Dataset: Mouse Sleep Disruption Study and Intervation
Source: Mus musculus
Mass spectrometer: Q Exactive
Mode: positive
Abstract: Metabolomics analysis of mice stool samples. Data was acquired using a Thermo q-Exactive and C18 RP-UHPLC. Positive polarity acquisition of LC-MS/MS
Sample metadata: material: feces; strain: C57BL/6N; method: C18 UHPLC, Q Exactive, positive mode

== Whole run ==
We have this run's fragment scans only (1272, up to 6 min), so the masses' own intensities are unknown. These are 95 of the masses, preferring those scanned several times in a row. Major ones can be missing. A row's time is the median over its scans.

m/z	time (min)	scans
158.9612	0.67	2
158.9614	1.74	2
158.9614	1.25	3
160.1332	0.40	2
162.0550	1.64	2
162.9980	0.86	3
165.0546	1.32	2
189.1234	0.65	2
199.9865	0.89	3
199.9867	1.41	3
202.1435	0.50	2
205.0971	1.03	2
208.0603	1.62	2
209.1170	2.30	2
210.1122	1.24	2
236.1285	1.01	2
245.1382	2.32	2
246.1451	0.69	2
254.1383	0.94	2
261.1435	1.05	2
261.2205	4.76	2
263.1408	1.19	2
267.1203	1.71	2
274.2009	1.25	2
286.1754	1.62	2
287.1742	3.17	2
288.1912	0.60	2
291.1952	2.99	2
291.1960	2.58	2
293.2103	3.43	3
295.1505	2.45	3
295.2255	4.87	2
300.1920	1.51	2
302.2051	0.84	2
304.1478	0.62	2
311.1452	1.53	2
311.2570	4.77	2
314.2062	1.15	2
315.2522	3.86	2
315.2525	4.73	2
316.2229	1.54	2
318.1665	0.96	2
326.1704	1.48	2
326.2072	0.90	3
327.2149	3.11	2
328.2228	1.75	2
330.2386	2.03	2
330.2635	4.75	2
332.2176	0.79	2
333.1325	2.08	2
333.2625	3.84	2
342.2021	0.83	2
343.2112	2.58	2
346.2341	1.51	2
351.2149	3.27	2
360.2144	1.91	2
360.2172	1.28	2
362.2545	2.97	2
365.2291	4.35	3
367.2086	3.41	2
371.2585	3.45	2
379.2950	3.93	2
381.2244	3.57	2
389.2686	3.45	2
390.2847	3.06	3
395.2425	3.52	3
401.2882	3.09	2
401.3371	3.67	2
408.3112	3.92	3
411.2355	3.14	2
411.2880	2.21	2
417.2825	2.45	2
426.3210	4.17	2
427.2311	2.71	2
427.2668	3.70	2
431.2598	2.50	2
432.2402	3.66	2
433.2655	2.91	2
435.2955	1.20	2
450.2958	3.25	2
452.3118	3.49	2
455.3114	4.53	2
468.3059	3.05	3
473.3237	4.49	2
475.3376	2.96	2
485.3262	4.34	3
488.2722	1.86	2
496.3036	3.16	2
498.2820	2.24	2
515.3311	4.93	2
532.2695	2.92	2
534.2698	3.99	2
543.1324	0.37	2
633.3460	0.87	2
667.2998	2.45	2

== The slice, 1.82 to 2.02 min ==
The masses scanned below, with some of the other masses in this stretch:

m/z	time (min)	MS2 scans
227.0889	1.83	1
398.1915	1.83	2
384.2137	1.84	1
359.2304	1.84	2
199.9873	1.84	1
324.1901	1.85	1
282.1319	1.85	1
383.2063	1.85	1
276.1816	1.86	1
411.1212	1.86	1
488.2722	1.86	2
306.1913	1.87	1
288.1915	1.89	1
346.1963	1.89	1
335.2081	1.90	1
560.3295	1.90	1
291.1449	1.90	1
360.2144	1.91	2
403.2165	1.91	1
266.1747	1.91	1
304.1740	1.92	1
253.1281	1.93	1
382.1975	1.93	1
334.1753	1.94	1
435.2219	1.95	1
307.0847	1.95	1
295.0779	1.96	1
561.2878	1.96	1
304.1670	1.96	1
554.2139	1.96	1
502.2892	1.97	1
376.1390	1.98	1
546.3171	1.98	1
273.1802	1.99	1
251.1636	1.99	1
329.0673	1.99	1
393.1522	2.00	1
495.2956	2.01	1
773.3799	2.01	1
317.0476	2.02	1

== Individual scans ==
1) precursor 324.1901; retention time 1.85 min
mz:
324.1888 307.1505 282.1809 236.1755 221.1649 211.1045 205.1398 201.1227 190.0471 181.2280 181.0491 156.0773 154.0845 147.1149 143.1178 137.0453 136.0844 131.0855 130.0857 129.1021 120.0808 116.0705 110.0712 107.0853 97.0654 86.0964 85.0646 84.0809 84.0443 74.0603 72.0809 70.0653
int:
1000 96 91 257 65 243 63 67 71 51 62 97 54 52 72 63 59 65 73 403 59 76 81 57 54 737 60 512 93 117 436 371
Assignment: Likely formula C14H27N3O4 ([M+Na]+, ion C14H27N3NaO4+).
Peaks: 324.1888: C14H27N3NaO4+ (precursor); 282.1809: C14H24N3O3+; 236.1755: C13H22N3O+; 221.1649: C13H21N2O+; 211.1045: C8H16N2NaO3+; 201.1227: C9H17N2O3+; 154.0845: C6H13NNaO2+; 143.1178: C7H15N2O+; 136.0844: C5H11N3Na+; 131.0855: C10H11+; 130.0857: C6H12NO2+; 129.1021: C6H13N2O+; 120.0808: C8H10N+; 116.0705: C5H10NO2+; 110.0712: C5H8N3+; 107.0853: C8H11+; 97.0654: C6H9O+; 86.0964: C5H12N+; 85.0646: C5H9O+; 84.0809: C5H10N+; 84.0443: C4H6NO+; 74.0603: C3H8NO+; 72.0809: C4H10N+; 70.0653: C4H8N+

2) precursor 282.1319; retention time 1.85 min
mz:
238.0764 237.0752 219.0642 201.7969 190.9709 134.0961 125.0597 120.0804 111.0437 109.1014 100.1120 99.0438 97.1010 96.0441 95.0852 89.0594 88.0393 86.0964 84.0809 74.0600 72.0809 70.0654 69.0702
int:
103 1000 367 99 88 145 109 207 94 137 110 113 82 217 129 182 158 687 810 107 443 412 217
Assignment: Precursor loses C2H7N to 237.0752, C6H10O5 to 120.0804. By mass alone: 134.0961 C9H12N+, 120.0804 C8H10N+, 109.1014 C8H13+, 100.1120 C6H14N+, 97.1010 C7H13+, 95.0852 C7H11+, 89.0594 C4H9O2+, 88.0393 C3H6NO2+, 86.0964 C5H12N+, 84.0809 C5H10N+, 74.0600 C3H8NO+, 72.0809 C4H10N+, 70.0654 C4H8N+, 69.0702 C5H9+. Tentative formulas, best first: C14H20NO5+, score 0.35. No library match.

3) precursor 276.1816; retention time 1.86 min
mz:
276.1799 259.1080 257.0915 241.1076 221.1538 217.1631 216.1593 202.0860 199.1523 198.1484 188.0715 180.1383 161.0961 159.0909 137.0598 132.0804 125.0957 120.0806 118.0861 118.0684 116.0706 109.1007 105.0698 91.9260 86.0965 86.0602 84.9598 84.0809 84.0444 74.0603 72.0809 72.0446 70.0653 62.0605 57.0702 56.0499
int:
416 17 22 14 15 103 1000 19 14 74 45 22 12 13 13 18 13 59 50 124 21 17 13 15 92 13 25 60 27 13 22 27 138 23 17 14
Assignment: Likely formula C13H25NO5 ([M+H]+, ion C13H26NO5+).
Peaks: 276.1799: C13H26NO5+ (precursor); 216.1593: C11H22NO3+ loss of C2H4O2; 198.1484: C11H20NO2+ loss of C2H6O3; 120.0806: C8H10N+; 118.0861: C5H12NO2+; 86.0965: C5H12N+; 84.0809: C5H10N+; 70.0653: C4H8N+

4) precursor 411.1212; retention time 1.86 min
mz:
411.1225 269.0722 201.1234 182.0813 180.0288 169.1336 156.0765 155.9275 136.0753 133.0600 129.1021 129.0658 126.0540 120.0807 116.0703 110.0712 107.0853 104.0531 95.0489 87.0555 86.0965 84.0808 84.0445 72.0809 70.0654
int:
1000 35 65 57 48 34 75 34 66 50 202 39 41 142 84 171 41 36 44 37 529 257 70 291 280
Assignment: By mass alone: 120.0807 C8H10N+, 116.0703 C5H10NO2+, 107.0853 C8H11+, 87.0555 C3H7N2O+, 86.0965 C5H12N+, 84.0808 C5H10N+, 84.0445 C4H6NO+, 72.0809 C4H10N+, 70.0654 C4H8N+. Tentative formulas, best first: C21H20ClN4O3+, score 0.11. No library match.

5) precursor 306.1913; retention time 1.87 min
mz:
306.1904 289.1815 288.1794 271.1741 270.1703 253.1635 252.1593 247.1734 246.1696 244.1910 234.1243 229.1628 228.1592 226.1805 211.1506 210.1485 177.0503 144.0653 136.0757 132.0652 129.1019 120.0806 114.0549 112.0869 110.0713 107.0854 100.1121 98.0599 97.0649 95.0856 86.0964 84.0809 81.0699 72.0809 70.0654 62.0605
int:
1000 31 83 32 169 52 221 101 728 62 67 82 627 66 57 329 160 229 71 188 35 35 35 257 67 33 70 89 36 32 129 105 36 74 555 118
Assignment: Likely formula C14H27NO6 ([M+H]+, ion C14H28NO6+).
Peaks: 306.1904: C14H28NO6+ (precursor); 288.1794: C14H26NO5+ loss of H2O; 270.1703: C14H24NO4+ loss of 2 H2O; 252.1593: C14H22NO3+ loss of 3 H2O; 246.1696: C12H24NO4+ loss of C2H4O2; 244.1910: C13H26NO3+ loss of CH2O3; 228.1592: C12H22NO3+ loss of C2H6O3; 226.1805: C13H24NO2+ loss of CH4O4; 210.1485: C12H20NO2+; 144.0653: C6H10NO3+; 136.0757: C8H10NO+; 132.0652: C5H10NO3+; 120.0806: C8H10N+; 114.0549: C5H8NO2+; 107.0854: C8H11+; 100.1121: C6H14N+; 98.0599: C5H8NO+; 97.0649: C6H9O+; 95.0856: C7H11+; 86.0964: C5H12N+; 84.0809: C5H10N+; 81.0699: C6H9+; 72.0809: C4H10N+; 70.0654: C4H8N+; 62.0605: C2H8NO+

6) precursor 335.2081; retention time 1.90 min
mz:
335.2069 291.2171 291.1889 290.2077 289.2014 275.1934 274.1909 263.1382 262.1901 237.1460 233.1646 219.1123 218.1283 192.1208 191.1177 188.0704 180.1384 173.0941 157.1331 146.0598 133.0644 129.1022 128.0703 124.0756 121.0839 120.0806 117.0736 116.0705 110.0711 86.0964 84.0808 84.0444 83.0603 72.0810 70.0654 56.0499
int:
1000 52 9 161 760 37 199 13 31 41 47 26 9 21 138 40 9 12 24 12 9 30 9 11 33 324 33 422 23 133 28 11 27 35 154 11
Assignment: Precursor loses CH2O2 to 289.2014. By mass alone: 120.0806 C8H10N+, 116.0705 C5H10NO2+, 86.0964 C5H12N+, 70.0654 C4H8N+. Tentative formulas, best first: C17H27N4O3+, score 0.23. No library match.

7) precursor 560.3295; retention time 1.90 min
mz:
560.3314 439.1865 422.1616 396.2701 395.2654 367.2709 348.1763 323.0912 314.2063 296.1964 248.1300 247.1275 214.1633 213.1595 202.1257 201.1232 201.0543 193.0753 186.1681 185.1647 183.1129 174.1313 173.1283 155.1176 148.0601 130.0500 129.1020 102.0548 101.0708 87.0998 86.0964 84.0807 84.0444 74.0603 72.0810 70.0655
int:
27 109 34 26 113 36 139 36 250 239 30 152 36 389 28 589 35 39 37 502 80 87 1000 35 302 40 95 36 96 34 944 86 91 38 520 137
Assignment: Best ion formula, uncertain: C25H46N5O9+.
Structure candidates for C25H45N5O9 [M+H]+, most likely first: CCC(C)C(NC(=O)C(NC(=O)C(CC(C)C)NC(=O)C(N)CCC(=O)O)C(C)C)C(=O)NC(CO)C(=O)O, p=0.10; CCC(C)C(NC(=O)C(NC(=O)C(CC(C)C)NC(=O)C(N)CO)C(C)C)C(=O)NC(CCC(=O)O)C(=O)O (in silico), p=0.04; none of these, p=0.86
Peaks: 560.3314: C25H46N5O9+ (precursor); 348.1763: C14H26N3O7+; 314.2063: C15H28N3O4+; 296.1964: C15H26N3O3+; 213.1595: C11H21N2O2+; 201.1232: C9H17N2O3+; 185.1647: C10H21N2O+; 183.1129: C9H15N2O2+; 173.1283: C8H17N2O2+; 148.0601: C5H10NO4+; 130.0500: C5H8NO3+; 129.1020: C6H13N2O+; 101.0708: C4H9N2O+; 86.0964: C5H12N+; 84.0807: C5H10N+; 84.0444: C4H6NO+; 72.0810: C4H10N+; 70.0655: C4H8N+

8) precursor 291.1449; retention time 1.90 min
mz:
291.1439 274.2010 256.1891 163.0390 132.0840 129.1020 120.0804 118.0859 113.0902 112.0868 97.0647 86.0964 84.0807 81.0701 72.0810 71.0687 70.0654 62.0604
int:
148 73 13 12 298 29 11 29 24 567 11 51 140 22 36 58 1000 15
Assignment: Best ion formula, uncertain: C14H19N4O3+. The call may need more than this one scan.
Structure candidates for C14H18N4O3 [M+H]+, most likely first: N=C(N)NCC(O)CC(=O)NC(=O)C=Cc1ccccc1 (in silico), p=0.11; none of these, p=0.89
Peaks: 291.1439: C14H19N4O3+ (precursor); 112.0868: C5H10N3+; 86.0964: C5H12N+; 84.0807: C5H10N+; 70.0654: C4H8N+

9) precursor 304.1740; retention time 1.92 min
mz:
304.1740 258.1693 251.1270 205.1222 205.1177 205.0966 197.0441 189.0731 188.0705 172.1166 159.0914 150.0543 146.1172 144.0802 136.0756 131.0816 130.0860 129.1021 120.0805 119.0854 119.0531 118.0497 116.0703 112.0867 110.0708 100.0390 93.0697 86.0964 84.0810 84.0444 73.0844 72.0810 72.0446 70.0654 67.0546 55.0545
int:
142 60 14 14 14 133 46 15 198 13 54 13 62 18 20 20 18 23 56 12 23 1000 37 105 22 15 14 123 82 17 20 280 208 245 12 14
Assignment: Tentative formulas, best first: C14H26NO6+, score 0.68. If right, neutral C14H25NO6, [M+H]+. Under C14H26NO6+: fragment formulas: 258.1693 C13H24NO4+, 188.0705 C11H10NO2+, 146.1172 C7H16NO2+, 120.0805 C8H10N+, 118.0497 C4H8NO3+, 86.0964 C5H12N+, 84.0810 C5H10N+, 72.0810 C4H10N+, 72.0446 C3H6NO+, 70.0654 C4H8N+. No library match.

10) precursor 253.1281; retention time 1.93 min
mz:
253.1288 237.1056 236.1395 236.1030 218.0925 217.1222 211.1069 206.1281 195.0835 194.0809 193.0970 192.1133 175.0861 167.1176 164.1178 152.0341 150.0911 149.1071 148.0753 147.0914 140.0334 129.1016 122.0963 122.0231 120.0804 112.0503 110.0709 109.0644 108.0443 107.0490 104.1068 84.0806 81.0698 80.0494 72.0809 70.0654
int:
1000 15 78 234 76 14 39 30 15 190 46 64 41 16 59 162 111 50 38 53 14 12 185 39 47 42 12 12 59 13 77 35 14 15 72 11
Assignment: Likely formula C11H16N4O3 ([M+H]+, ion C11H17N4O3+).
Peaks: 253.1288: C11H17N4O3+ (precursor); 236.1030: C11H14N3O3+ loss of NH3; 218.0925: C11H12N3O2+ loss of H2O + NH3; 211.1069: C10H15N2O3+ loss of CH2N2; 194.0809: C10H12NO3+ loss of CH5N3; 193.0970: C10H13N2O2+ loss of CH4N2O; 192.1133: C10H14N3O+ loss of CH3NO2; 175.0861: C10H11N2O+ loss of CH6N2O2; 167.1176: C9H15N2O+ loss of C2H2N2O2; 164.1178: C9H14N3+ loss of C2H3NO3; 152.0341: C7H6NO3+; 150.0911: C9H12NO+; 149.1071: C9H13N2+; 148.0753: C9H10NO+; 147.0914: C9H11N2+; 140.0334: C6H6NO3+; 129.1016: C6H13N2O+; 122.0963: C8H12N+; 122.0231: C6H4NO2+; 120.0804: C8H10N+; 112.0503: C4H6N3O+; 110.0709: C5H8N3+; 109.0644: C7H9O+; 108.0443: C6H6NO+; 107.0490: C7H7O+; 104.1068: C5H14NO+; 84.0806: C5H10N+; 81.0698: C6H9+; 80.0494: C5H6N+; 72.0809: C4H10N+; 70.0654: C4H8N+

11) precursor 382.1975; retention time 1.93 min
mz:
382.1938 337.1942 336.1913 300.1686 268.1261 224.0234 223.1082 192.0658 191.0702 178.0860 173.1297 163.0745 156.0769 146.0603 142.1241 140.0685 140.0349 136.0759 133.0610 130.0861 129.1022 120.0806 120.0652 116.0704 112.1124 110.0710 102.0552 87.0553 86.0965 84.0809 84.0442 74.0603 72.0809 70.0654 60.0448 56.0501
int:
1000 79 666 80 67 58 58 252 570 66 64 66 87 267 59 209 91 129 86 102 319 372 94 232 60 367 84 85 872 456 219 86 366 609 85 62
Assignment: Precursor loses CH2O2 to 336.1913. Tentative formulas, best first: C18H28N3O6+, score 0.62. If right, neutral C18H27N3O6, [M+H]+. Under C18H28N3O6+: fragment formulas: 336.1913 C17H26N3O4+, 300.1686 C17H22N3O2+, 223.1082 C11H15N2O3+, 192.0658 C10H10NO3+, 191.0702 C11H11O3+, 178.0860 C10H12NO2+, 163.0745 C10H11O2+, 156.0769 C6H10N3O2+, 146.0603 C9H8NO+, 140.0349 C6H6NO3+, 136.0759 C8H10NO+, 133.0610 C4H9N2O3+, 130.0861 C6H12NO2+, 129.1022 C6H13N2O+, 120.0806 C8H10N+, 120.0652 C4H10NO3+, 116.0704 C5H10NO2+, 112.1124 C7H14N+, 110.0710 C5H8N3+, 102.0552 C4H8NO2+, 87.0553 C3H7N2O+, 86.0965 C5H12N+, 84.0809 C5H10N+, 84.0442 C4H6NO+, 74.0603 C3H8NO+, 72.0809 C4H10N+, 70.0654 C4H8N+, 60.0448 C2H6NO+, 56.0501 C3H6N+. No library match.

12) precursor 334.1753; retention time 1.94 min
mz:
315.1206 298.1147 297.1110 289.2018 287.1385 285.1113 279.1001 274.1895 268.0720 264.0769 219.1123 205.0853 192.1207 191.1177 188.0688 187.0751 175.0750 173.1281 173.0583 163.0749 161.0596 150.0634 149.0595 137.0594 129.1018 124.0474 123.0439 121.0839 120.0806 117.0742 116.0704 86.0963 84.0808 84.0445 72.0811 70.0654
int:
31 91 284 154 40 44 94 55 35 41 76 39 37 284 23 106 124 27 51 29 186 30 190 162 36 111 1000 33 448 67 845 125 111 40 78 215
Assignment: Tentatively Ala-Phe-Pro, CC(N)C(=O)NC(Cc1ccccc1)C(=O)N1CCCC1C(=O)O or a related isomer (C17H23N3O4, [M+H]+).
Structure candidates for C17H23N3O4 [M+H]+, most likely first: Ala-Phe-Pro, CC(N)C(=O)NC(Cc1ccccc1)C(=O)N1CCCC1C(=O)O, p=0.23; Phe-Ala-Pro, CC(NC(=O)C(N)Cc1ccccc1)C(=O)N1CCCC1C(=O)O, p=0.14; none of these, p=0.63
Peaks: 219.1123: C12H15N2O2+; 191.1177: C11H15N2O+; 187.0751: C12H11O2+; 175.0750: C11H11O2+; 161.0596: C10H9O2+; 149.0595: C9H9O2+; 137.0594: C8H9O2+; 123.0439: C7H7O2+; 120.0806: C8H10N+; 116.0704: C5H10NO2+; 86.0963: C5H12N+; 84.0808: C5H10N+; 84.0445: C4H6NO+; 72.0811: C4H10N+; 70.0654: C4H8N+

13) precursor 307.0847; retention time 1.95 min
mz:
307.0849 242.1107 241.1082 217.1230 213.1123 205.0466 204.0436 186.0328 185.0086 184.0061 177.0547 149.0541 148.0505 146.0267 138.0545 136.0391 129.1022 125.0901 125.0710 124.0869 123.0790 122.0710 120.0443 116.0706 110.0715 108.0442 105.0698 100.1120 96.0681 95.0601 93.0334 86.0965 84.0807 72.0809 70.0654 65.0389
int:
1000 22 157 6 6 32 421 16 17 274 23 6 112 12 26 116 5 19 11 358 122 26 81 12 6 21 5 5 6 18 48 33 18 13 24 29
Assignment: Likely Cc1cc(C)nc(NS(=O)(=O)c2ccc(NC=O)cc2)n1 (C13H14N4O3S, [M+H]+).
Structure candidates for C13H14N4O3S [M+H]+, most likely first: Cc1cc(C)nc(NS(=O)(=O)c2ccc(NC=O)cc2)n1, p=0.73; none of these, p=0.27
Peaks: 307.0849: C13H15N4O3S+ (precursor); 241.1082: C13H13N4O+ loss of H2O2S; 204.0436: C6H10N3O3S+; 184.0061: C7H6NO3S+ (*S(=O)(=O)c1ccc(NC=O)cc1); 177.0547: C10H9O3+; 148.0505: C7H6N3O+; 138.0545: C7H8NO2+; 136.0391: C7H6NO2+; 124.0869: C6H10N3+ (*Nc1nc(C)cc(C)n1); 123.0790: C6H9N3+•; 122.0710: C6H8N3+ (*Nc1nc(C)cc(C)n1); 120.0443: C7H6NO+ (*c1ccc(NC=O)cc1); 108.0442: C6H6NO+; 95.0601: C5H7N2+; 93.0334: C6H5O+; 84.0807: C5H10N+; 70.0654: C4H8N+; 65.0389: C5H5+

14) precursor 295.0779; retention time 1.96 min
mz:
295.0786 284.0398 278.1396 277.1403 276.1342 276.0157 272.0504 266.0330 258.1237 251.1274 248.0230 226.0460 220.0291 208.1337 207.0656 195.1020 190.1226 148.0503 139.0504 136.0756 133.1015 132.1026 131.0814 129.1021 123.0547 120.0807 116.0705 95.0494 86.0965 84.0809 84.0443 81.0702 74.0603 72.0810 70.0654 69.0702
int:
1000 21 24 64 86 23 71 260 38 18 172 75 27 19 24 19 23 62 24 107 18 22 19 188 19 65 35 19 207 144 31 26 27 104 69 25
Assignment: Best ion formula, uncertain: C10H19N2O4S2+. The call may need more than this one scan.
Structure candidates for C10H18N2O4S2 [M+H]+, most likely first: CCC(C)C1=NC(C(=O)NCCS(=O)(=O)O)CS1, p=0.26; none of these, p=0.74
Peaks: 295.0786: C10H19N2O4S2+ (precursor); 139.0504: C6H7N2O2+; 136.0756: C8H10NO+; 133.1015: C10H13+; 132.1026: C6H14NO2+; 131.0814: C5H11N2O2+; 129.1021: C6H13N2O+; 123.0547: C6H7N2O+; 120.0807: C8H10N+; 116.0705: C5H10NO2+; 95.0494: C6H7O+; 86.0965: C5H12N+; 84.0809: C5H10N+; 84.0443: C4H6NO+; 81.0702: C6H9+; 74.0603: C3H8NO+; 72.0810: C4H10N+; 70.0654: C4H8N+; 69.0702: C5H9+

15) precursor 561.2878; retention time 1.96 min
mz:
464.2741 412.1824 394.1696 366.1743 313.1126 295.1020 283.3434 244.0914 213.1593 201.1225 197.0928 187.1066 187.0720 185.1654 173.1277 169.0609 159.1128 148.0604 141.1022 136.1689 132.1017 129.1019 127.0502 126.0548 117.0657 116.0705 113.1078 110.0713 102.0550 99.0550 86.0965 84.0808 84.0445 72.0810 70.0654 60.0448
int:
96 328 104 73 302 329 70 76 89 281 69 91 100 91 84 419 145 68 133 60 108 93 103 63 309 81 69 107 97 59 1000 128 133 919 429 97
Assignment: Likely formula C23H40N6O10 ([M+H]+, ion C23H41N6O10+).
Peaks: 412.1824: C17H26N5O7+; 394.1696: C16H28NO10+; 213.1593: C11H21N2O2+; 201.1225: C9H17N2O3+; 197.0928: C9H13N2O3+; 187.1066: C8H15N2O3+; 185.1654: C10H21N2O+; 173.1277: C8H17N2O2+; 169.0609: C7H9N2O3+; 159.1128: C7H15N2O2+; 148.0604: C5H10NO4+; 141.1022: C7H13N2O+; 132.1017: C6H14NO2+; 129.1019: C6H13N2O+; 127.0502: C5H7N2O2+; 126.0548: C6H8NO2+; 117.0657: C4H9N2O2+; 116.0705: C5H10NO2+; 113.1078: C6H13N2+; 110.0713: C5H8N3+; 102.0550: C4H8NO2+; 99.0550: C4H7N2O+; 86.0965: C5H12N+; 84.0808: C5H10N+; 84.0445: C4H6NO+; 72.0810: C4H10N+; 70.0654: C4H8N+; 60.0448: C2H6NO+

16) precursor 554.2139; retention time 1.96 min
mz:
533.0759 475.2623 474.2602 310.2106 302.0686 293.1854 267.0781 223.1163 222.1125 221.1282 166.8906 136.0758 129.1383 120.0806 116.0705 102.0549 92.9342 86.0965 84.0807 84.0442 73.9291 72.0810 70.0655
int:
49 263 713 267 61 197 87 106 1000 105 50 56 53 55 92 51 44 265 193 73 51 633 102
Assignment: Likely formula C25H35N3O9S ([M+H]+, ion C25H36N3O9S+). This scan alone may not settle the call.
Peaks: 474.2602: C25H36N3O6+ loss of SO3; 310.2106: C16H28N3O3+; 302.0686: C12H16NO6S+; 293.1854: C16H25N2O3+; 267.0781: C12H15N2O3S+; 222.1125: C12H16NO3+; 221.1282: C12H17N2O2+; 136.0758: C8H10NO+; 129.1383: C7H17N2+; 120.0806: C8H10N+; 116.0705: C5H10NO2+; 102.0549: C4H8NO2+; 86.0965: C5H12N+; 84.0807: C5H10N+; 84.0442: C4H6NO+; 72.0810: C4H10N+; 70.0655: C4H8N+

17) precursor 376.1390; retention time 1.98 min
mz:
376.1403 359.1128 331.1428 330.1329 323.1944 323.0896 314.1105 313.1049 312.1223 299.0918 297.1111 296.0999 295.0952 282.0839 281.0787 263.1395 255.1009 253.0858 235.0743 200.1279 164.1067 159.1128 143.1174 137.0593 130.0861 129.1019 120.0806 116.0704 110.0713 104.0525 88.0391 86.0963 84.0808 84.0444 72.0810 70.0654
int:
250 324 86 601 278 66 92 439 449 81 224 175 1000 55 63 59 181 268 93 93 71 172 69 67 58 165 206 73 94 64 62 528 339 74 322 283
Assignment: The ion is C19H22NO7+.
Peaks: 376.1403: C19H22NO7+ (precursor); 359.1128: C19H19O7+ loss of NH3; 330.1329: C18H20NO5+ loss of CH2O2; 323.0896: C19H15O5+ loss of 2 H2O + NH3; 313.1049: C18H17O5+ loss of CH5NO2; 312.1223: C18H18NO4+ loss of CH2O2 + H2O; 299.0918: C17H15O5+ loss of C2H7NO2; 297.1111: C18H17O4+ loss of CH5NO3; 295.0952: C18H15O4+; 255.1009: C16H15O3+; 253.0858: C16H13O3+; 235.0743: C16H11O2+; 164.1067: C10H14NO+; 137.0593: C8H9O2+; 130.0861: C6H12NO2+; 120.0806: C8H10N+; 116.0704: C5H10NO2+; 88.0391: C3H6NO2+; 86.0963: C5H12N+; 84.0808: C5H10N+; 84.0444: C4H6NO+; 72.0810: C4H10N+; 70.0654: C4H8N+

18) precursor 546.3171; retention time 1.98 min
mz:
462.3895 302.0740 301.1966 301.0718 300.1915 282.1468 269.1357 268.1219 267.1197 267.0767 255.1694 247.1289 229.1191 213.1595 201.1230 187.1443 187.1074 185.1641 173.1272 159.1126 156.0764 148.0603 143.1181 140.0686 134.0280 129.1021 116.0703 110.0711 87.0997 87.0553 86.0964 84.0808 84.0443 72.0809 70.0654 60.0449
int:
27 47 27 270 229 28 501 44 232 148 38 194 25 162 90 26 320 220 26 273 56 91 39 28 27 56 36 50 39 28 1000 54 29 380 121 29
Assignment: Likely formula C24H43N5O9 ([M+H]+, ion C24H44N5O9+). Likely class: Carboxylic acids and derivatives.
Peaks: 300.1915: C14H26N3O4+; 269.1357: C9H21N2O7+; 267.1197: C9H19N2O7+; 267.0767: C15H11N2O3+; 247.1289: C10H19N2O5+; 213.1595: C11H21N2O2+; 201.1230: C9H17N2O3+; 187.1074: C8H15N2O3+; 185.1641: C10H21N2O+; 159.1126: C7H15N2O2+; 156.0764: C6H10N3O2+; 148.0603: C5H10NO4+; 129.1021: C6H13N2O+; 110.0711: C5H8N3+; 86.0964: C5H12N+; 84.0808: C5H10N+; 72.0809: C4H10N+; 70.0654: C4H8N+

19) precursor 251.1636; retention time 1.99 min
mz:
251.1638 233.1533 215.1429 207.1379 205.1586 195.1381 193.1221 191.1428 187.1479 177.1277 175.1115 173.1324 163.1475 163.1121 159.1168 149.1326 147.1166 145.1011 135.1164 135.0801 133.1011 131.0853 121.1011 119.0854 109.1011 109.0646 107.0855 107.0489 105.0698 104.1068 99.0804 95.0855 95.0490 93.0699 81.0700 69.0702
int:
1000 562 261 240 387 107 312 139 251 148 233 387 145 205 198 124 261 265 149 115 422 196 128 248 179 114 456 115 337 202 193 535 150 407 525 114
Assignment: Likely formula C15H22O3 ([M+H]+, ion C15H23O3+).
Peaks: 251.1638: C15H23O3+ (precursor); 233.1533: C15H21O2+ loss of H2O; 215.1429: C15H19O+ loss of 2 H2O; 207.1379: C13H19O2+ loss of C2H4O; 205.1586: C14H21O+ loss of CH2O2; 195.1381: C12H19O2+ loss of C3H4O; 193.1221: C12H17O2+ loss of C3H6O; 191.1428: C13H19O+ loss of C2H4O2; 187.1479: C14H19+ loss of CH2O2 + H2O; 177.1277: C12H17O+ loss of C3H6O2; 175.1115: C12H15O+ loss of C3H8O2; 173.1324: C13H17+ loss of C2H6O3; 163.1475: C12H19+ loss of C3H4O3; 163.1121: C11H15O+ loss of C4H8O2; 159.1168: C12H15+ loss of C3H8O3; 149.1326: C11H17+; 147.1166: C11H15+; 145.1011: C11H13+; 135.1164: C10H15+; 135.0801: C9H11O+; 133.1011: C10H13+; 131.0853: C10H11+; 119.0854: C9H11+; 109.1011: C8H13+; 109.0646: C7H9O+; 107.0855: C8H11+; 107.0489: C7H7O+; 105.0698: C8H9+; 99.0804: C6H11O+; 95.0855: C7H11+; 95.0490: C6H7O+; 93.0699: C7H9+; 81.0700: C6H9+; 69.0702: C5H9+

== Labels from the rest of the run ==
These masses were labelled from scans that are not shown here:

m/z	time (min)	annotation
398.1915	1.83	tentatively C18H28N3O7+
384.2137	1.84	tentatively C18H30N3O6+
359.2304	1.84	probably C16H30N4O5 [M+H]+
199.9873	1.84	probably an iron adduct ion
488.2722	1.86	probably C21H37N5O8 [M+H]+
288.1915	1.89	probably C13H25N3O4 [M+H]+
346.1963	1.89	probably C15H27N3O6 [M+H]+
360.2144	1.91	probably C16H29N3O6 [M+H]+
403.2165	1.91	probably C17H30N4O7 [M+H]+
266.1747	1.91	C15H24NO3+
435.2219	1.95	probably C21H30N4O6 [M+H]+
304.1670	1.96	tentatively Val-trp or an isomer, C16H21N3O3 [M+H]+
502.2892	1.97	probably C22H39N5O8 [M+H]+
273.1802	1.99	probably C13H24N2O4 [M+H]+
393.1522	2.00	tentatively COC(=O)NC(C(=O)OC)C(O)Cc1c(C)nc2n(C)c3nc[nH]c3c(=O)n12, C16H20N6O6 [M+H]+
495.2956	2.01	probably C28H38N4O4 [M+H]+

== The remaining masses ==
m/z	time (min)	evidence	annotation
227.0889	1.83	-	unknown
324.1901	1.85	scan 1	probably C14H27N3O4 [M+Na]+
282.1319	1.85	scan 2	unknown
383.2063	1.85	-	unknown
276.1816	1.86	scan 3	probably C13H25NO5 [M+H]+
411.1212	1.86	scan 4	unknown
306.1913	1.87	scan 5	probably C14H27NO6 [M+H]+
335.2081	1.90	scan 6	unknown
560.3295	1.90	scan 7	tentatively C25H46N5O9+
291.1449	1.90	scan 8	tentatively C14H19N4O3+
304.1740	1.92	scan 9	unknown
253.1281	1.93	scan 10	probably C11H16N4O3 [M+H]+
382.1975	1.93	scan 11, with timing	probably [M+Na]+ of the molecule that gives 360.2144 (C16H29N3O6)
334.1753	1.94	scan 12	tentatively Ala-Phe-Pro or an isomer, C17H23N3O4 [M+H]+
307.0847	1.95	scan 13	likely Cc1cc(C)nc(NS(=O)(=O)c2ccc(NC=O)cc2)n1, C13H14N4O3S [M+H]+
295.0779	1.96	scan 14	tentatively C10H19N2O4S2+
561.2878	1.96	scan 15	probably C23H40N6O10 [M+H]+
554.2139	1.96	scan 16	probably C25H35N3O9S [M+H]+
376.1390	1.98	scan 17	C19H22NO7+
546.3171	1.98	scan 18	probably C24H43N5O9 [M+H]+
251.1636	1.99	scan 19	probably C15H22O3 [M+H]+
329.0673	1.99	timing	probably [M+Na]+ of the molecule that gives 307.0847 (likely Cc1cc(C)nc(NS(=O)(=O)c2ccc(NC=O)cc2)n1)
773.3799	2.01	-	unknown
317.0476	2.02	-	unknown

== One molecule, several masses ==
- At 1.91 min, 2 masses probably come from one molecule, C16H29N3O6: 360.2144 [M+H]+ and 382.1975 [M+Na]+.
- At 1.95 min, 2 masses probably come from one molecule, likely Cc1cc(C)nc(NS(=O)(=O)c2ccc(NC=O)cc2)n1 (C13H14N4O3S): 307.0847 [M+H]+ and 329.0673 [M+Na]+.